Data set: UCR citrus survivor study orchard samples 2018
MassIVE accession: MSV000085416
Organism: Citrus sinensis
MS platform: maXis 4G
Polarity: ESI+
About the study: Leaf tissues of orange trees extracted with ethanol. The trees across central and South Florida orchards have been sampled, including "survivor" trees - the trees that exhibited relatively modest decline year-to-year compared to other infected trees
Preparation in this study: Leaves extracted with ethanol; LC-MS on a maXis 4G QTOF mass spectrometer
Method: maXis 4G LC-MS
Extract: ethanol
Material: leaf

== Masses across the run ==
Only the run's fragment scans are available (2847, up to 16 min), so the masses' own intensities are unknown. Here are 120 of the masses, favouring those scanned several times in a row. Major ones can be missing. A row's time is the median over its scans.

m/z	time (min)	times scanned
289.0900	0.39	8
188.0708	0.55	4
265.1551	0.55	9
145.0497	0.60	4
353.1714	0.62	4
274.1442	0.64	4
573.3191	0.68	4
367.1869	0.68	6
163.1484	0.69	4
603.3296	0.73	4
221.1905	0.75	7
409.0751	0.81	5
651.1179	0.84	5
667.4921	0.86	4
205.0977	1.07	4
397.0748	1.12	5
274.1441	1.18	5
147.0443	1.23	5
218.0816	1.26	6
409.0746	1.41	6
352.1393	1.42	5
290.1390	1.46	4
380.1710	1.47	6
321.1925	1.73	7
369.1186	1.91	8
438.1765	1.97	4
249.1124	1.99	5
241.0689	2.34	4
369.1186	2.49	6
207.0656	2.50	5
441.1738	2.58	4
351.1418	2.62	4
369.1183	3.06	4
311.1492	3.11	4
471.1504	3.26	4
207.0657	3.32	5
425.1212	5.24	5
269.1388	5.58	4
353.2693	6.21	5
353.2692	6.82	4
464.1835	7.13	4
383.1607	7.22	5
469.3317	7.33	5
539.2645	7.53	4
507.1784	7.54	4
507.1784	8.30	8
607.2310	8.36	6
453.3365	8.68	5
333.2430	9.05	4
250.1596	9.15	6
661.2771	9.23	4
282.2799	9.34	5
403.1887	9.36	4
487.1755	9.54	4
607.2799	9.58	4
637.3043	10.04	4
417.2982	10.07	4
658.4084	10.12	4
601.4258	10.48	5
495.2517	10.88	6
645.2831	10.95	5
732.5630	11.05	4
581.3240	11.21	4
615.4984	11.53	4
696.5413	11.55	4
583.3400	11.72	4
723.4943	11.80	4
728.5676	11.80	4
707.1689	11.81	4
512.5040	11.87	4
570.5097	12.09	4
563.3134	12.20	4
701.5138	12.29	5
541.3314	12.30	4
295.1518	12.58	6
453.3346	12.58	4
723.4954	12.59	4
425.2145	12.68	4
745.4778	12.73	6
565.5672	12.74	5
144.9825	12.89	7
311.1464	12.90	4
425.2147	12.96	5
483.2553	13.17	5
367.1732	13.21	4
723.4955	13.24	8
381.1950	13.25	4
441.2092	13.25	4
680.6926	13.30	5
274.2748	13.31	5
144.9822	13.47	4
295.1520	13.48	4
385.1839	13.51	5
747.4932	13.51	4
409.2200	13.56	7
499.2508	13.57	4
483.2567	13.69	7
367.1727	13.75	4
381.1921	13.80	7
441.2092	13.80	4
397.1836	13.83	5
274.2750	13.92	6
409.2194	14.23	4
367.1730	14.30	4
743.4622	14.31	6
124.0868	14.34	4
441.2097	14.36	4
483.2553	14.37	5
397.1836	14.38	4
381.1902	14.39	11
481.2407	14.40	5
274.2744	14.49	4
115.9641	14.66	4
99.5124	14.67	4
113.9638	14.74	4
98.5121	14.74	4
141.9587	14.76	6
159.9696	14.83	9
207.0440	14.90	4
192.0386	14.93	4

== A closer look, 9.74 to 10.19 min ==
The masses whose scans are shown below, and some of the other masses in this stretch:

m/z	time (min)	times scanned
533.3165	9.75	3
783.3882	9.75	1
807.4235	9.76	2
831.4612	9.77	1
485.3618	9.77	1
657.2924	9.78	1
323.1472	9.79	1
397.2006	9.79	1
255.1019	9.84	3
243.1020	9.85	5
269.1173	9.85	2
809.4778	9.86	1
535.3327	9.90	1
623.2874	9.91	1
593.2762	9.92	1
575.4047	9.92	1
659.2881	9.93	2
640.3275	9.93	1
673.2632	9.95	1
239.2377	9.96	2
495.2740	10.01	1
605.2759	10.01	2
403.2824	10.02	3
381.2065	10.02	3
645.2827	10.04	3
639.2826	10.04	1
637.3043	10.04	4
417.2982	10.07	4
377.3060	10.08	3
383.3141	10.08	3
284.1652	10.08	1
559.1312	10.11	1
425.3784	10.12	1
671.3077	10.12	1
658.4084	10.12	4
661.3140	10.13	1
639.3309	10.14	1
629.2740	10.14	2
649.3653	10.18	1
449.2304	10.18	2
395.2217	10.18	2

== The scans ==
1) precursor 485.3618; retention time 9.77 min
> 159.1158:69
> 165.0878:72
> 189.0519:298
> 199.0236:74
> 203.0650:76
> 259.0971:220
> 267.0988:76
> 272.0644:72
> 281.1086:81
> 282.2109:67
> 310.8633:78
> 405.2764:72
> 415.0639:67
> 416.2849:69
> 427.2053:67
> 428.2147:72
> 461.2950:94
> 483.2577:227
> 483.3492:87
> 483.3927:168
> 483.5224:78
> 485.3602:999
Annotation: Tentative composition C31H49O4+. This scan alone may not settle the call.

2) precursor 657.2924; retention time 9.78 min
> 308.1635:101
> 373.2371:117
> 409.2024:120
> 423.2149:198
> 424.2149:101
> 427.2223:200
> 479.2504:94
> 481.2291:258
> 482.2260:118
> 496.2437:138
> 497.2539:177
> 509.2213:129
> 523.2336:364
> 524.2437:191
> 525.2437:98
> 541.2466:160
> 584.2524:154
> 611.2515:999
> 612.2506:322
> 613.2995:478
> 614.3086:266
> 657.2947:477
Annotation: Precursor loses C2H6O to 611.2515. Tentative composition C36H41N4O8+. Confidence 0.51.

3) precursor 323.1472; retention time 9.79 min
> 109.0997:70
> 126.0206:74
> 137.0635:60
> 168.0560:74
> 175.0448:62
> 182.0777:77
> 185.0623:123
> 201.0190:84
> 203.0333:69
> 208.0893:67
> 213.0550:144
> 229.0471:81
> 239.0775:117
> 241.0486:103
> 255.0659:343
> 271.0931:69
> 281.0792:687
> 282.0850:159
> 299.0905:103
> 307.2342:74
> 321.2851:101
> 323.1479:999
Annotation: Low-mass fragments fit 168.0560 C10H6N3+. No confident formula. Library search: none.

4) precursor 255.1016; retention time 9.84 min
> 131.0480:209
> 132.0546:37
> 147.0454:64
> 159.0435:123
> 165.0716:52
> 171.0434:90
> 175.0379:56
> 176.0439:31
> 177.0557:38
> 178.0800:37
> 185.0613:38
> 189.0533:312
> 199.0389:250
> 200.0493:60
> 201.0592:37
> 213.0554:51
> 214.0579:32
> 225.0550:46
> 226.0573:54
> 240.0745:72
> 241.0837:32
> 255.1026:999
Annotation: Precursor loses C3H6 to 213.0554, C4H8 to 199.0389. Ion formula C16H15O3+; adduct and structure open. This scan alone may not settle the call.

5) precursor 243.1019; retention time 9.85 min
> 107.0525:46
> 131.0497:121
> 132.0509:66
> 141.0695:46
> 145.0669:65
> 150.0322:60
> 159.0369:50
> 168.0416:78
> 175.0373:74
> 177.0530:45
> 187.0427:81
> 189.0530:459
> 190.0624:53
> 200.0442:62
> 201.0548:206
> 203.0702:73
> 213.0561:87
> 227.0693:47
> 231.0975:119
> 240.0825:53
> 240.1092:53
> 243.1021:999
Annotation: Precursor loses C3H6 to 201.0548. Ion formula C15H15O3+; adduct and structure open.

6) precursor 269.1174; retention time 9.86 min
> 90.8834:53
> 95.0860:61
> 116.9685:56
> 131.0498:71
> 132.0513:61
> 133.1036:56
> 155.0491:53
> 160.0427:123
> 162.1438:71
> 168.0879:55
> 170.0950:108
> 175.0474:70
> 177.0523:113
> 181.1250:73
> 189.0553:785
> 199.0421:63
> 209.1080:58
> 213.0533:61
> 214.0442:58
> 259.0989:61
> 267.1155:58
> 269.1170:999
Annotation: Tentative composition C17H17O3+. Confidence 0.83.

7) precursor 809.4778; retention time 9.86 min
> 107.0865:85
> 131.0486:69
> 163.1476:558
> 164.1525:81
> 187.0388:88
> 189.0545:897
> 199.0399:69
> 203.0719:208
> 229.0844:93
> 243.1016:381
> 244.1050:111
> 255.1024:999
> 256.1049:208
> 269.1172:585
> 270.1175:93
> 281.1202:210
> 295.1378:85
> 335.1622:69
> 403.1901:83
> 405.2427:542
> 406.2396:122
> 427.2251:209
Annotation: Possibly a dimer of the ion at 405.2427. No confident formula. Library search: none.

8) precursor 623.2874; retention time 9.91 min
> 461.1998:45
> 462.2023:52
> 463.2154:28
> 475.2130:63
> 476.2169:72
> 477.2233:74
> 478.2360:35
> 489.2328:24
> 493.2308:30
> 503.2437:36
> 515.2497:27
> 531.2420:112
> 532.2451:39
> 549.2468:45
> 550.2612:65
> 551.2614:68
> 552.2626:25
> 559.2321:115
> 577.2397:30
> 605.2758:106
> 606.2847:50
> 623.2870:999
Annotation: Precursor loses H2O to 605.2758. Tentative composition C36H39N4O6+. This scan alone may not settle the call. Confidence 0.80.

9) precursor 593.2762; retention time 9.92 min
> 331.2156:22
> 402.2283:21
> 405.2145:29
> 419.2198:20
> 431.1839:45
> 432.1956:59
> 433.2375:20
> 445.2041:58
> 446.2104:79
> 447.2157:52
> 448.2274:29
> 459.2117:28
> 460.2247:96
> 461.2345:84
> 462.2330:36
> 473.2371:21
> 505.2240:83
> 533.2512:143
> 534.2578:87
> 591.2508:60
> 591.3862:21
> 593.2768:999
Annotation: Precursor loses C5H8O4 to 461.2345. Tentative composition C35H37N4O5+. Confidence 0.61.

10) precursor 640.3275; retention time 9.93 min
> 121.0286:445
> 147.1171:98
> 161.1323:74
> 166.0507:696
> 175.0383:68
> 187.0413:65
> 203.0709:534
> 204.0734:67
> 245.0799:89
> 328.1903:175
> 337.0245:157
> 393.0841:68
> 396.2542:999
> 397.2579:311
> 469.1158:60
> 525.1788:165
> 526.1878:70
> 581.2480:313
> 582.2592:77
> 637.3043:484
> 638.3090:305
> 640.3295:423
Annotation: Low-mass fragments fit 161.1323 C12H17+, 147.1171 C11H15+. No confident formula. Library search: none.

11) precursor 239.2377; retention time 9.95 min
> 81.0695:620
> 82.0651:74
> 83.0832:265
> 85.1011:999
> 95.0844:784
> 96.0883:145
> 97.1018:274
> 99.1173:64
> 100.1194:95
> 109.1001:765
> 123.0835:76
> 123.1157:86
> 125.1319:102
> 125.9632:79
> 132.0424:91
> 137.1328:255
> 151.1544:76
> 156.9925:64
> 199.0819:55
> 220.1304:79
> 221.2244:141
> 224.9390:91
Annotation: C16H31O+; most likely C16H32O2 as [M+H-H2O]+. No structure assigned. Confidence 0.85. Class: Fatty Acyls. This scan alone may not settle the call.
Possible structures for C16H32O2 [M+H-H2O]+ (probability): Palmitic acid, CCCCCCCCCCCCCCCC(=O)O: 0.42; 2,3-dimethyltetradecanoic acid, CCCCCCCCCCCC(C)C(C)C(=O)O: 0.03; not listed: 0.55

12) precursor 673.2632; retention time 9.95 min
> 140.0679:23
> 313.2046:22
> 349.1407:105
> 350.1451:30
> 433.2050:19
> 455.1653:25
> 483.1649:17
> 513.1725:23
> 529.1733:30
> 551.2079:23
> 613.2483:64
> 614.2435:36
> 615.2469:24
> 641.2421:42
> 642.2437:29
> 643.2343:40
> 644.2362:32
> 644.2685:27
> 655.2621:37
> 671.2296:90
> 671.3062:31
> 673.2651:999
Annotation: Tentative composition C36H42NaO11+. This scan alone may not settle the call.

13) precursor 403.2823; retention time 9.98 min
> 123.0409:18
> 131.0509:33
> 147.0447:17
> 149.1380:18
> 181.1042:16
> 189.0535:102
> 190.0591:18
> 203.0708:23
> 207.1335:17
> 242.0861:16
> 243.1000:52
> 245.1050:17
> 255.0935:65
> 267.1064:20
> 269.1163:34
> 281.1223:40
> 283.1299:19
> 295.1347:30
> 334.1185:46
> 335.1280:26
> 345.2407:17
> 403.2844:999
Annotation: Tentative composition C23H40NaO4+. Another ion of the same compound would help confirm this.

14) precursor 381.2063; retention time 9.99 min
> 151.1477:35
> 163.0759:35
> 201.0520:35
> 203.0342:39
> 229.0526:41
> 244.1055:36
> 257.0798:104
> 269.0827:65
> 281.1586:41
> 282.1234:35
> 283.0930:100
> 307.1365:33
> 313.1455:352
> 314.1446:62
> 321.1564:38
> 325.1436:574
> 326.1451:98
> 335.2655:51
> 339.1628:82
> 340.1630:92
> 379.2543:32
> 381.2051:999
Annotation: Precursor loses C4H8 to 325.1436. Ion formula C24H29O4+; adduct and structure open. This scan alone may not settle the call.

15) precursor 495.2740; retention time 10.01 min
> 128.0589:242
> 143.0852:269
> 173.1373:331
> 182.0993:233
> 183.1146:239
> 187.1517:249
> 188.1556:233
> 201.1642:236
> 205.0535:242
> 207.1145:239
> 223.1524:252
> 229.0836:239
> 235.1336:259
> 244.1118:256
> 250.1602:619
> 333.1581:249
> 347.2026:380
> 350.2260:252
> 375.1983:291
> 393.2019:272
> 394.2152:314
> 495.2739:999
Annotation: Tentative composition C30H39O6+. This scan alone may not settle the call.

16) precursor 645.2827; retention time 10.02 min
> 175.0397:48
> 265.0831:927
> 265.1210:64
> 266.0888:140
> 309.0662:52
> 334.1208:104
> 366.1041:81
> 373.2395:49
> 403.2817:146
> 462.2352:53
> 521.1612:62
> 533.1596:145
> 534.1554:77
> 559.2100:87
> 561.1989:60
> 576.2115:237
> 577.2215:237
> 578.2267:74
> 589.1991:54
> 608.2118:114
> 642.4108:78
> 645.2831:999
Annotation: Tentative composition C39H42NaO7+. Confidence 0.69.

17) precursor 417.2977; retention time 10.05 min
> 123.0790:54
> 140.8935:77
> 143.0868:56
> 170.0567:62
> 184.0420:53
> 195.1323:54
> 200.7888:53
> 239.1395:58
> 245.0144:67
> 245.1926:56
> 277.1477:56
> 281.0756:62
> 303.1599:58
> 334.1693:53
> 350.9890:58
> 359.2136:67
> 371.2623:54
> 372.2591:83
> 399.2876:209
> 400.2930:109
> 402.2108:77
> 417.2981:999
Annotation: Precursor loses H2O to 399.2876. Tentative composition C24H42NaO4+. This scan alone may not settle the call.

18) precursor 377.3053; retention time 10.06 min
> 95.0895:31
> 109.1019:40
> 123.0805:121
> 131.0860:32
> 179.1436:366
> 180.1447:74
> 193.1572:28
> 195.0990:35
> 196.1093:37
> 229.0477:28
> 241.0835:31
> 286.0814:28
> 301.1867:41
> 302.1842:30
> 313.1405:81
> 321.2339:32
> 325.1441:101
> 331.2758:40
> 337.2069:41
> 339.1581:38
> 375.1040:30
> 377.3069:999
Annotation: Ion formula C24H41O3+; adduct and structure open. Confidence 0.91.

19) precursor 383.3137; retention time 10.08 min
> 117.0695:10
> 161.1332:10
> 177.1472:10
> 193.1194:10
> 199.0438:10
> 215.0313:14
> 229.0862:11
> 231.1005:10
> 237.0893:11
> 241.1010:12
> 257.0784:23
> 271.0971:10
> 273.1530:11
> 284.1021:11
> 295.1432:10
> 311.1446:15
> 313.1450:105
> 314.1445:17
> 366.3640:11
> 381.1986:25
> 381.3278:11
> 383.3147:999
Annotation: Low-mass fragments fit 161.1332 C12H17+, 117.0695 C9H9+. No confident formula. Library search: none.

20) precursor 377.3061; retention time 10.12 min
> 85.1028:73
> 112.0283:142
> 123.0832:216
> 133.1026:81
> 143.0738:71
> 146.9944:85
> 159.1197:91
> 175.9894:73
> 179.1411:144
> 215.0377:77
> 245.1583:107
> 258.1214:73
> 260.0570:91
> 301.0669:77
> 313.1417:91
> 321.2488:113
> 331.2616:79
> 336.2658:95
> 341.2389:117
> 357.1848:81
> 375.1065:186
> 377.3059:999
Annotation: Tentative composition C24H41O3+. This scan alone may not settle the call.

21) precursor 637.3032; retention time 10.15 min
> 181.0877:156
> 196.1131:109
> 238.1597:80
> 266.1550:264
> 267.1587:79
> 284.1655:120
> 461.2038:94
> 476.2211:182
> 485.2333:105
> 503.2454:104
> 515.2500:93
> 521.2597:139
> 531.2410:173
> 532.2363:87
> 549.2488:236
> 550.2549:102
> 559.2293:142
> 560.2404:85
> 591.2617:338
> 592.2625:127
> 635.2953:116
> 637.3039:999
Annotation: Precursor loses C2H6O to 591.2617. Tentative composition C37H41N4O6+. Confidence 0.69.
Possible structures for C37H40N4O6 [M+H]+ (probability): C=Cc1c2[nH]c(c1C)C=C1NC(=C3c4[nH]c(c(C)c4C(=O)C3C(=O)OC)C=c3[nH]c(c(C=O)c3CC)=C2)C(CCC(=O)OCC)C1C: 0.20; CCOC(=O)C=Cc1c(C)c2cc3cc(C)c(cc4nc(cc5nc(cc1[nH]2)C(C)=C5CCC(=O)OC)C(CCC(=O)OC)=C4C)[nH]3: 0.04; not listed: 0.76

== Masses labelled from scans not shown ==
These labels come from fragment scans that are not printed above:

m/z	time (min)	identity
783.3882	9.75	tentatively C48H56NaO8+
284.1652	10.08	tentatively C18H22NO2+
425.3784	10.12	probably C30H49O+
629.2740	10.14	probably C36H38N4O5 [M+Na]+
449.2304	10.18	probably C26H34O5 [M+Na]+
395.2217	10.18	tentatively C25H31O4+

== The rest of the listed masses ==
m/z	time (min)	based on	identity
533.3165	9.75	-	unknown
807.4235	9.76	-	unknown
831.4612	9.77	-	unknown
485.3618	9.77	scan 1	tentatively C31H49O4+
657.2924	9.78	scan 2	tentatively C36H41N4O8+
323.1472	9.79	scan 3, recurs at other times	unknown (perhaps background, or a peak's tail)
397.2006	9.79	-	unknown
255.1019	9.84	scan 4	probably C16H15O3+
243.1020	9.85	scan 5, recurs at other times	probably C15H15O3+ (perhaps background, or a peak's tail)
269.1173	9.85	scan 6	tentatively C17H17O3+
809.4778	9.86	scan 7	unknown
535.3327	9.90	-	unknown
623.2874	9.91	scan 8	tentatively C36H39N4O6+
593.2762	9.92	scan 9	tentatively C35H37N4O5+
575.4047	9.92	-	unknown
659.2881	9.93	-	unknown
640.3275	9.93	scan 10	unknown
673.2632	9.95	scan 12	tentatively C36H42NaO11+
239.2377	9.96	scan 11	probably C16H32O2 [M+H-H2O]+
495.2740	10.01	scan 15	tentatively C30H39O6+
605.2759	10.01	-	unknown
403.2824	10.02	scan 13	tentatively C23H40NaO4+
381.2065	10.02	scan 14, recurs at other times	probably C24H29O4+ (perhaps background, or a peak's tail)
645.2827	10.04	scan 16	tentatively C39H42NaO7+
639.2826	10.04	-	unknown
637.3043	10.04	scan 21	tentatively C37H41N4O6+
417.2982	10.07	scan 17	tentatively C24H42NaO4+
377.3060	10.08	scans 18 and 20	C24H41O3+
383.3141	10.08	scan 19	unknown
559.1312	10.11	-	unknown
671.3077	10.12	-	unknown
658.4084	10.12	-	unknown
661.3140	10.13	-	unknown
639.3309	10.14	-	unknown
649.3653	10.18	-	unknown